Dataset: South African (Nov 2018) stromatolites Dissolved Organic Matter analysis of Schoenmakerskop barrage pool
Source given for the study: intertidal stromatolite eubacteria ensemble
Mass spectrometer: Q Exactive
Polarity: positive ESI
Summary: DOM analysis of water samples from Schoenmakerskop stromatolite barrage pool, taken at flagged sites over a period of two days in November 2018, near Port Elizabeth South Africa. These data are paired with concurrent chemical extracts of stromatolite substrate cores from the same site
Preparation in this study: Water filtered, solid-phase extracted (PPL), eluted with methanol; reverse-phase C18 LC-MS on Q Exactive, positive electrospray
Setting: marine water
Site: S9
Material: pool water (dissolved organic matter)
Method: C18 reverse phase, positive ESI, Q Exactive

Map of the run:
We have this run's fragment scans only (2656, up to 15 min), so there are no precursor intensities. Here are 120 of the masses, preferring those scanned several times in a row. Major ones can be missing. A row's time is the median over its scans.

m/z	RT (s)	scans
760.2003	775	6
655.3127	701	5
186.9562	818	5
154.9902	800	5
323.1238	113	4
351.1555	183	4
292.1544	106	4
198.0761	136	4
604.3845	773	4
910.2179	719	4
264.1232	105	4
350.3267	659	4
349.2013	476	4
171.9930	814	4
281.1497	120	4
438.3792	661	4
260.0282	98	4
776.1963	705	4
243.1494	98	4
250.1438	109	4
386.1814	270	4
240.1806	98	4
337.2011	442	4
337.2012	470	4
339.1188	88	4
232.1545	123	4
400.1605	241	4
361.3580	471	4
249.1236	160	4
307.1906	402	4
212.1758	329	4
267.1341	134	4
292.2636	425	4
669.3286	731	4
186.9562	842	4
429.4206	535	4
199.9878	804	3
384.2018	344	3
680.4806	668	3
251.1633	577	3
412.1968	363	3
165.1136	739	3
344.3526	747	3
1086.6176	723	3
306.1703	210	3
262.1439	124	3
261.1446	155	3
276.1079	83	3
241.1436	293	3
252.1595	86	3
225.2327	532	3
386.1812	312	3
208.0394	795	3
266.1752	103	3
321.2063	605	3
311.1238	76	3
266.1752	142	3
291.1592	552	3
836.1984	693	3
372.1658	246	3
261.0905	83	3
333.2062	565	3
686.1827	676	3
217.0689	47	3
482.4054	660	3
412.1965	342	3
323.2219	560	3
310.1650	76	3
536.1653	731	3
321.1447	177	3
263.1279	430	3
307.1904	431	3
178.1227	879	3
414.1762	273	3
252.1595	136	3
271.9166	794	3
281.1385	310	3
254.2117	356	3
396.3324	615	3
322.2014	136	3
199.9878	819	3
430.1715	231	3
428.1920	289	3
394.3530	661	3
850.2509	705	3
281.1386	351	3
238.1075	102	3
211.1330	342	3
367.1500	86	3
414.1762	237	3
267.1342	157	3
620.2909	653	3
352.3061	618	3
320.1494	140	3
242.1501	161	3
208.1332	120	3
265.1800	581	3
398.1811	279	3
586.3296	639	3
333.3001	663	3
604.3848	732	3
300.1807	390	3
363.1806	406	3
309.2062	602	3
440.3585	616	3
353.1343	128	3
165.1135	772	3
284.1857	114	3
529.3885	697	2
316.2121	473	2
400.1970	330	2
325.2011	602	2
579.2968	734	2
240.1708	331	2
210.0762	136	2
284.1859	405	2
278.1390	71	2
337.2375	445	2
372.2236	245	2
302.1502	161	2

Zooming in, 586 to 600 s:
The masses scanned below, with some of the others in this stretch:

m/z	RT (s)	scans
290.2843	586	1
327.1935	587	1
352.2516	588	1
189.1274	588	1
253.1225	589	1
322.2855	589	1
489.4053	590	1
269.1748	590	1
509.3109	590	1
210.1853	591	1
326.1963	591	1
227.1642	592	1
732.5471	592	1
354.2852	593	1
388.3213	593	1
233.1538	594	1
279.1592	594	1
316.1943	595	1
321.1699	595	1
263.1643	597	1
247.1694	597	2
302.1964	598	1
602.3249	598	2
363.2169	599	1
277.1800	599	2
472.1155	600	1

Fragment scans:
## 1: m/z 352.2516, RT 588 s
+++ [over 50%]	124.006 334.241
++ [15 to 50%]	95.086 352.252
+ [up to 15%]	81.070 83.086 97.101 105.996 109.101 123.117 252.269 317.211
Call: Likely formula C17H37NO4S ([M+H]+, ion C17H38NO4S+). Class: Organic sulfonic acids and derivatives.
Annotated peaks:
- 352.252: C17H38NO4S+ (precursor)
- 334.241: C17H36NO3S+ (loss of H2O)
- 252.269: C17H34N+
- 124.006: C2H6NO3S+
- 123.117: C9H15+
- 109.101: C8H13+
- 105.996: C2H4NO2S+
- 97.101: C7H13+
- 95.086: C7H11+
- 83.086: C6H11+
- 81.070: C6H9+

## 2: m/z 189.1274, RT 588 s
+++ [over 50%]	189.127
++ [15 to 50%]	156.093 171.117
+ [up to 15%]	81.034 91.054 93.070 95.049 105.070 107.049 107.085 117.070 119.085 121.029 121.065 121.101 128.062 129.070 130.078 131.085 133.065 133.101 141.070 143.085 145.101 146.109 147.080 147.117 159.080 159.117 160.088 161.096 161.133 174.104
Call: The ion is C13H17O+.
Annotated peaks:
- 189.127: C13H17O+ (precursor)
- 174.104: C12H14O+•
- 171.117: C13H15+ (loss of H2O)
- 161.133: C12H17+ (loss of CO)
- 161.096: C11H13O+ (loss of C2H4)
- 159.117: C12H15+ (loss of CH2O)
- 159.080: C11H11O+ (loss of C2H6)
- 156.093: C12H12+•
- 147.117: C11H15+ (loss of C2H2O)
- 147.080: C10H11O+ (loss of C3H6)
- 145.101: C11H13+ (loss of C2H4O)
- 143.085: C11H11+ (loss of C2H6O)
- 141.070: C11H9+
- 133.101: C10H13+ (loss of C3H4O)
- 133.065: C9H9O+ (loss of C4H8)
- 131.085: C10H11+ (loss of C3H6O)
- 129.070: C10H9+ (loss of C3H8O)
- 128.062: C10H8+•
- 121.101: C9H13+ (loss of C4H4O)
- 121.065: C8H9O+ (loss of C5H8)
- 119.085: C9H11+ (loss of C4H6O)
- 117.070: C9H9+ (loss of C4H8O)
- 107.085: C8H11+ (loss of C5H6O)
- 107.049: C7H7O+ (loss of C6H10)
- 105.070: C8H9+ (loss of C5H8O)
- 95.049: C6H7O+ (loss of C7H10)
- 93.070: C7H9+ (loss of C6H8O)
- 91.054: C7H7+ (loss of C6H10O)
- 81.034: C5H5O+

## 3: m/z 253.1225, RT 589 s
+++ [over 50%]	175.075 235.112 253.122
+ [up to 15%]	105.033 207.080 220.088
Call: Likely formula C17H16O2 ([M+H]+, ion C17H17O2+).
Annotated peaks:
- 253.122: C17H17O2+ (precursor)
- 235.112: C17H15O+ (loss of H2O)
- 207.080: C15H11O+ (loss of C2H6O)
- 175.075: C11H11O2+ (loss of C6H6)
- 105.033: C7H5O+

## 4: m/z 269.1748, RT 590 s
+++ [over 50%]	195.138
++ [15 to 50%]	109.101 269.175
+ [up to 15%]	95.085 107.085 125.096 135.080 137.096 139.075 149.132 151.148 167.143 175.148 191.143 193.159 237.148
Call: Likely formula C15H24O4 ([M+H]+, ion C15H25O4+).
Annotated peaks:
- 269.175: C15H25O4+ (precursor)
- 237.148: C14H21O3+ (loss of CH4O)
- 195.138: C12H19O2+ (loss of C3H6O2)
- 193.159: C13H21O+ (loss of C2H4O3)
- 191.143: C13H19O+ (loss of C2H6O3)
- 175.148: C13H19+ (loss of C2H6O4)
- 167.143: C11H19O+
- 151.148: C11H19+
- 149.132: C11H17+
- 139.075: C8H11O2+
- 137.096: C9H13O+
- 135.080: C9H11O+
- 125.096: C8H13O+
- 109.101: C8H13+
- 107.085: C8H11+
- 95.085: C7H11+

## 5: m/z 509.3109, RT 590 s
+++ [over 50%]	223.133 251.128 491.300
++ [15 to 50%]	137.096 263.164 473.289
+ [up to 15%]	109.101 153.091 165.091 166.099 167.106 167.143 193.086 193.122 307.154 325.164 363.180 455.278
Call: The ion is C28H45O8+. Class: Pyrans.
Annotated peaks:
- 491.300: C28H43O7+ (loss of H2O)
- 473.289: C28H41O6+ (loss of 2 H2O)
- 455.278: C28H39O5+ (loss of 3 H2O)
- 363.180: C20H27O6+
- 325.164: C17H25O6+
- 307.154: C17H23O5+
- 263.164: C16H23O3+
- 251.128: C14H19O4+
- 223.133: C13H19O3+
- 193.122: C12H17O2+
- 193.086: C11H13O3+
- 167.143: C11H19O+
- 167.106: C10H15O2+
- 165.091: C10H13O2+
- 153.091: C9H13O2+
- 137.096: C9H13O+
- 109.101: C8H13+

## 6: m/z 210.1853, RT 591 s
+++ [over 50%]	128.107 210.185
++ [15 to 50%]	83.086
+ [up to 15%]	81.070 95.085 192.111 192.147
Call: Likely formula C13H23NO ([M+H]+, ion C13H24NO+). This scan alone may not settle the call.
Possible structures for C13H23NO [M+H]+ (probability):
- N,N-dicyclohexylformamide, O=CN(C1CCCCC1)C1CCCCC1: 5%
- N-cyclohexylcyclohexanecarboxamide, O=C(NC1CCCCC1)C1CCCCC1: 5%
- not listed: 90%
Annotated peaks:
- 210.185: C13H24NO+ (precursor)
- 128.107: C7H14NO+ (loss of C6H10)
- 95.085: C7H11+
- 83.086: C6H11+
- 81.070: C6H9+

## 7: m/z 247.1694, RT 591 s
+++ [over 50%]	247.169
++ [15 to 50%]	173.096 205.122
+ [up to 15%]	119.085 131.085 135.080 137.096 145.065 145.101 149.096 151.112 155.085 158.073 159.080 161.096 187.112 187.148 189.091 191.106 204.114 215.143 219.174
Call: The ion is C16H23O2+.
Annotated peaks:
- 247.169: C16H23O2+ (precursor)
- 219.174: C15H23O+ (loss of CO)
- 215.143: C15H19O+ (loss of CH4O)
- 205.122: C13H17O2+ (loss of C3H6)
- 191.106: C12H15O2+ (loss of C4H8)
- 189.091: C12H13O2+ (loss of C4H10)
- 187.148: C14H19+ (loss of C2H4O2)
- 187.112: C13H15O+ (loss of C3H8O)
- 173.096: C12H13O+ (loss of C4H10O)
- 161.096: C11H13O+ (loss of C5H10O)
- 159.080: C11H11O+ (loss of C5H12O)
- 151.112: C10H15O+ (loss of C6H8O)
- 149.096: C10H13O+ (loss of C6H10O)
- 145.101: C11H13+
- 145.065: C10H9O+
- 137.096: C9H13O+
- 135.080: C9H11O+
- 131.085: C10H11+
- 119.085: C9H11+

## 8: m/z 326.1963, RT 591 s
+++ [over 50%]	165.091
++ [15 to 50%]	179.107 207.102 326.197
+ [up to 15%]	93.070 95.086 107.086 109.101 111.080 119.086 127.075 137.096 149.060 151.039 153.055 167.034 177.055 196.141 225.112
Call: The ion is C17H28NO5+.
Annotated peaks:
- 326.197: C17H28NO5+ (precursor)
- 225.112: C12H17O4+
- 207.102: C12H15O3+
- 179.107: C11H15O2+
- 177.055: C10H9O3+
- 167.034: C8H7O4+
- 165.091: C10H13O2+
- 153.055: C8H9O3+
- 151.039: C8H7O3+
- 149.060: C9H9O2+
- 137.096: C9H13O+
- 127.075: C7H11O2+
- 119.086: C9H11+
- 111.080: C7H11O+
- 109.101: C8H13+
- 107.086: C8H11+
- 95.086: C7H11+
- 93.070: C7H9+

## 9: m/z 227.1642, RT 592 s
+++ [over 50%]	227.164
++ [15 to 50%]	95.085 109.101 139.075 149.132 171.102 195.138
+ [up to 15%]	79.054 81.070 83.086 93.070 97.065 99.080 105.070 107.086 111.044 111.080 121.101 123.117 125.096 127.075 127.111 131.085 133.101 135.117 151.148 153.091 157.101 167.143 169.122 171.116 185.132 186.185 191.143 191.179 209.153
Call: Likely formula C13H22O3 ([M+H]+, ion C13H23O3+).
Annotated peaks:
- 227.164: C13H23O3+ (precursor)
- 209.153: C13H21O2+ (loss of H2O)
- 195.138: C12H19O2+ (loss of CH4O)
- 191.143: C13H19O+ (loss of 2 H2O)
- 171.102: C9H15O3+ (loss of C4H8)
- 169.122: C10H17O2+ (loss of C3H6O)
- 167.143: C11H19O+ (loss of C2H4O2)
- 157.101: C12H13+
- 153.091: C9H13O2+ (loss of C4H10O)
- 151.148: C11H19+ (loss of C2H4O3)
- 149.132: C11H17+ (loss of C2H6O3)
- 139.075: C8H11O2+ (loss of C5H12O)
- 135.117: C10H15+ (loss of C3H8O3)
- 133.101: C10H13+
- 131.085: C10H11+
- 127.111: C8H15O+
- 127.075: C7H11O2+
- 125.096: C8H13O+
- 123.117: C9H15+
- 121.101: C9H13+
- 111.080: C7H11O+
- 111.044: C6H7O2+
- 109.101: C8H13+
- 107.086: C8H11+
- 105.070: C8H9+
- 99.080: C6H11O+
- 97.065: C6H9O+
- 95.085: C7H11+
- 93.070: C7H9+
- 83.086: C6H11+
- 81.070: C6H9+
- 79.054: C6H7+

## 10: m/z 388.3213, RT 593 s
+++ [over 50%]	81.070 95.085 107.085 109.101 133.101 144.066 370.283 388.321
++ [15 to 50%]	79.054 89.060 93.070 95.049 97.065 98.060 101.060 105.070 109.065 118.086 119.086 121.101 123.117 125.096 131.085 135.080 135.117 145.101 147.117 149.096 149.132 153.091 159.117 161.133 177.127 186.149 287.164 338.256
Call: The ion is C25H42NO2+.
Annotated peaks:
- 388.321: C25H42NO2+ (precursor)
- 186.149: C10H20NO2+
- 177.127: C12H17O+
- 161.133: C12H17+
- 159.117: C12H15+
- 153.091: C9H13O2+
- 149.132: C11H17+
- 149.096: C10H13O+
- 147.117: C11H15+
- 145.101: C11H13+
- 135.117: C10H15+
- 135.080: C9H11O+
- 133.101: C10H13+
- 131.085: C10H11+
- 125.096: C8H13O+
- 123.117: C9H15+
- 121.101: C9H13+
- 119.086: C9H11+
- 118.086: C5H12NO2+
- 109.101: C8H13+
- 109.065: C7H9O+
- 107.085: C8H11+
- 105.070: C8H9+
- 101.060: C5H9O2+
- 98.060: C5H8NO+
- 97.065: C6H9O+
- 95.085: C7H11+
- 95.049: C6H7O+
- 93.070: C7H9+
- 81.070: C6H9+
- 79.054: C6H7+

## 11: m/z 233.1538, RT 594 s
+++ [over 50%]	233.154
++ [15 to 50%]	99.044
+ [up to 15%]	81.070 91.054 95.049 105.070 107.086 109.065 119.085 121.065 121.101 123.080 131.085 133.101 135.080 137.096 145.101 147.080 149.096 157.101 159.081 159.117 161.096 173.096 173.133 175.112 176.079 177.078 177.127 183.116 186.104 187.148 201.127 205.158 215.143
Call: The ion is C15H21O2+.
Annotated peaks:
- 233.154: C15H21O2+ (precursor)
- 215.143: C15H19O+ (loss of H2O)
- 205.158: C14H21O+ (loss of CO)
- 201.127: C14H17O+ (loss of CH4O)
- 187.148: C14H19+ (loss of CH2O2)
- 183.116: C14H15+
- 177.127: C12H17O+ (loss of C3H4O)
- 175.112: C12H15O+ (loss of C3H6O)
- 173.133: C13H17+ (loss of C2H4O2)
- 173.096: C12H13O+ (loss of C3H8O)
- 161.096: C11H13O+ (loss of C4H8O)
- 159.117: C12H15+ (loss of C3H6O2)
- 159.081: C11H11O+ (loss of C4H10O)
- 157.101: C12H13+ (loss of C3H8O2)
- 149.096: C10H13O+ (loss of C5H8O)
- 147.080: C10H11O+ (loss of C5H10O)
- 145.101: C11H13+ (loss of C4H8O2)
- 137.096: C9H13O+ (loss of C6H8O)
- 135.080: C9H11O+ (loss of C6H10O)
- 133.101: C10H13+
- 131.085: C10H11+
- 123.080: C8H11O+
- 121.101: C9H13+
- 121.065: C8H9O+
- 119.085: C9H11+
- 109.065: C7H9O+
- 107.086: C8H11+
- 105.070: C8H9+
- 99.044: C5H7O2+
- 95.049: C6H7O+
- 91.054: C7H7+
- 81.070: C6H9+

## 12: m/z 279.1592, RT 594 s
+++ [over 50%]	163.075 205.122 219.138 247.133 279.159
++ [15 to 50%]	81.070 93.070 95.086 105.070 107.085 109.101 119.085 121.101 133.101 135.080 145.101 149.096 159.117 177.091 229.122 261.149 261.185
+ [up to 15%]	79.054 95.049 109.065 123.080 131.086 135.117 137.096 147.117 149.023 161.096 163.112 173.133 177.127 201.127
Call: Level 3: related to the [M+H-H2O]+ ion of Walleminone, C=C1CC(O)C(O)C(C)C(=O)CC2C1CC2(C)C, with +CO2 (+43.9898 Da). Ion formula C16H23O4+. Treat the relationship as a lead only.
Annotated peaks:
- 279.159: C16H23O4+ (precursor)
- 261.149: C16H21O3+ (loss of H2O)
- 219.138: C14H19O2+ (loss of C2H4O2)
- 205.122: C13H17O2+ (loss of C3H6O2)
- 177.127: C12H17O+
- 177.091: C11H13O2+
- 173.133: C13H17+
- 163.112: C11H15O+
- 163.075: C10H11O2+
- 161.096: C11H13O+
- 159.117: C12H15+
- 147.117: C11H15+
- 145.101: C11H13+
- 137.096: C9H13O+
- 135.117: C10H15+
- 135.080: C9H11O+
- 133.101: C10H13+
- 131.086: C10H11+
- 123.080: C8H11O+
- 121.101: C9H13+
- 119.085: C9H11+
- 109.101: C8H13+
- 109.065: C7H9O+
- 107.085: C8H11+
- 105.070: C8H9+
- 95.086: C7H11+
- 93.070: C7H9+
- 81.070: C6H9+
- 79.054: C6H7+

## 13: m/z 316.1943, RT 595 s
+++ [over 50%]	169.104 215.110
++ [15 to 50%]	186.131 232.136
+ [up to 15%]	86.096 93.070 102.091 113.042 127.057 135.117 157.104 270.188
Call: Likely formula C16H29NO3S ([M+H]+, ion C16H30NO3S+).
Annotated peaks:
- 270.188: C15H28NOS+ (loss of CH2O2)
- 232.136: C11H22NO2S+ (loss of C5H8O)
- 215.110: C11H19O2S+
- 186.131: C10H20NS+
- 169.104: C10H17S+
- 157.104: C9H17S+
- 135.117: C10H15+
- 127.057: C7H11S+
- 113.042: C6H9S+
- 102.091: C5H12NO+
- 93.070: C7H9+
- 86.096: C5H12N+

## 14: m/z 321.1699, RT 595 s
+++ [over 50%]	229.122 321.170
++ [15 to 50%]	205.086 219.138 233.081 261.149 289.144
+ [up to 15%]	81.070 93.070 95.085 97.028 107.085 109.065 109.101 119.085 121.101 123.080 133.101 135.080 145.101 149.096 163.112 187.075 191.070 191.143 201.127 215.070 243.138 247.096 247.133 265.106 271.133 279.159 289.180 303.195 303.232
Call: Likely formula C18H24O5 ([M+H]+, ion C18H25O5+).
Annotated peaks:
- 321.170: C18H25O5+ (precursor)
- 289.144: C17H21O4+ (loss of CH4O)
- 279.159: C16H23O4+ (loss of C2H2O)
- 271.133: C17H19O3+
- 265.106: C14H17O5+ (loss of C4H8)
- 261.149: C16H21O3+ (loss of C2H4O2)
- 247.133: C15H19O3+ (loss of C3H6O2)
- 247.096: C14H15O4+ (loss of C4H10O)
- 243.138: C16H19O2+ (loss of C2H6O3)
- 233.081: C13H13O4+ (loss of C5H12O)
- 229.122: C15H17O2+ (loss of C3H8O3)
- 219.138: C14H19O2+
- 205.086: C12H13O3+
- 201.127: C14H17O+
- 191.143: C13H19O+
- 191.070: C11H11O3+
- 187.075: C12H11O2+
- 163.112: C11H15O+
- 149.096: C10H13O+
- 145.101: C11H13+
- 135.080: C9H11O+
- 133.101: C10H13+
- 123.080: C8H11O+
- 121.101: C9H13+
- 119.085: C9H11+
- 109.101: C8H13+
- 109.065: C7H9O+
- 107.085: C8H11+
- 97.028: C5H5O2+
- 95.085: C7H11+
- 93.070: C7H9+
- 81.070: C6H9+

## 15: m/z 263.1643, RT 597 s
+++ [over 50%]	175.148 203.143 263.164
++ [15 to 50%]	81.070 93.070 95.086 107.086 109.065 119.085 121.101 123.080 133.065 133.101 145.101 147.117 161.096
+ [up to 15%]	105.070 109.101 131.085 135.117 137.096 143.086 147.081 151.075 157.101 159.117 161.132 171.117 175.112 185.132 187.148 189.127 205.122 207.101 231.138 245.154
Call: The ion is C16H23O3+.
Annotated peaks:
- 263.164: C16H23O3+ (precursor)
- 245.154: C16H21O2+ (loss of H2O)
- 231.138: C15H19O2+ (loss of CH4O)
- 207.101: C12H15O3+ (loss of C4H8)
- 205.122: C13H17O2+ (loss of C3H6O)
- 203.143: C14H19O+ (loss of C2H4O2)
- 189.127: C13H17O+ (loss of C3H6O2)
- 187.148: C14H19+ (loss of C2H4O3)
- 185.132: C14H17+ (loss of C2H6O3)
- 175.148: C13H19+ (loss of C3H4O3)
- 175.112: C12H15O+ (loss of C4H8O2)
- 171.117: C13H15+ (loss of C3H8O3)
- 161.132: C12H17+
- 161.096: C11H13O+
- 159.117: C12H15+
- 157.101: C12H13+
- 151.075: C9H11O2+
- 147.117: C11H15+
- 147.081: C10H11O+
- 145.101: C11H13+
- 143.086: C11H11+
- 137.096: C9H13O+
- 135.117: C10H15+
- 133.101: C10H13+
- 133.065: C9H9O+
- 131.085: C10H11+
- 123.080: C8H11O+
- 121.101: C9H13+
- 119.085: C9H11+
- 109.101: C8H13+
- 109.065: C7H9O+
- 107.086: C8H11+
- 105.070: C8H9+
- 95.086: C7H11+
- 93.070: C7H9+
- 81.070: C6H9+

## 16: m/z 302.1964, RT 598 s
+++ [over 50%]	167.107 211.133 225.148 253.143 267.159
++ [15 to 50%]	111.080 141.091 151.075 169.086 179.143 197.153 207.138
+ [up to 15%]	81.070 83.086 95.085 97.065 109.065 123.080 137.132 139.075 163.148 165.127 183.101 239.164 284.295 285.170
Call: The ion is C15H28NO5+.
Annotated peaks:
- 285.170: C15H25O5+ (loss of NH3)
- 267.159: C15H23O4+ (loss of H2O + NH3)
- 253.143: C14H21O4+
- 239.164: C14H23O3+ (loss of CH5NO2)
- 225.148: C13H21O3+ (loss of C2H7NO2)
- 211.133: C12H19O3+ (loss of C3H9NO2)
- 207.138: C13H19O2+
- 197.153: C12H21O2+
- 183.101: C10H15O3+
- 179.143: C12H19O+
- 169.086: C9H13O3+
- 167.107: C10H15O2+
- 165.127: C11H17O+
- 163.148: C12H19+
- 151.075: C9H11O2+
- 141.091: C8H13O2+
- 139.075: C8H11O2+
- 137.132: C10H17+
- 123.080: C8H11O+
- 111.080: C7H11O+
- 109.065: C7H9O+
- 97.065: C6H9O+
- 95.085: C7H11+
- 83.086: C6H11+
- 81.070: C6H9+

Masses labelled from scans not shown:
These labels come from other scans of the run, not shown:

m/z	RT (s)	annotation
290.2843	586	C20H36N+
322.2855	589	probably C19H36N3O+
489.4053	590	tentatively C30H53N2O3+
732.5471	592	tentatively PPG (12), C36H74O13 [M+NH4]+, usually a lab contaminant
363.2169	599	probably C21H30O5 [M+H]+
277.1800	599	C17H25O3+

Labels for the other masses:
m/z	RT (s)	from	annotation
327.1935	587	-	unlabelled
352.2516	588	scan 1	probably C17H37NO4S [M+H]+
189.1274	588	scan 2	C13H17O+
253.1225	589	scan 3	probably C17H16O2 [M+H]+
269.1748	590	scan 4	probably C15H24O4 [M+H]+
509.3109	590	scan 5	C28H45O8+
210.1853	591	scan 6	probably C13H23NO [M+H]+
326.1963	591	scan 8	C17H28NO5+
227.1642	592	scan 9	probably C13H22O3 [M+H]+
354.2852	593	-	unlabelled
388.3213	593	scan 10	C25H42NO2+
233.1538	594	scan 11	C15H21O2+
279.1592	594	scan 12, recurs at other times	C16H23O4+ (perhaps background, or a peak's tail)
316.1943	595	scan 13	probably C16H29NO3S [M+H]+
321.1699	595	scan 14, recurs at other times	probably C18H24O5 [M+H]+ (perhaps background, or a peak's tail)
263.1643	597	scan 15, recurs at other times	C16H23O3+ (perhaps background, or a peak's tail)
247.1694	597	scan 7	C16H23O2+
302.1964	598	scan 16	C15H28NO5+
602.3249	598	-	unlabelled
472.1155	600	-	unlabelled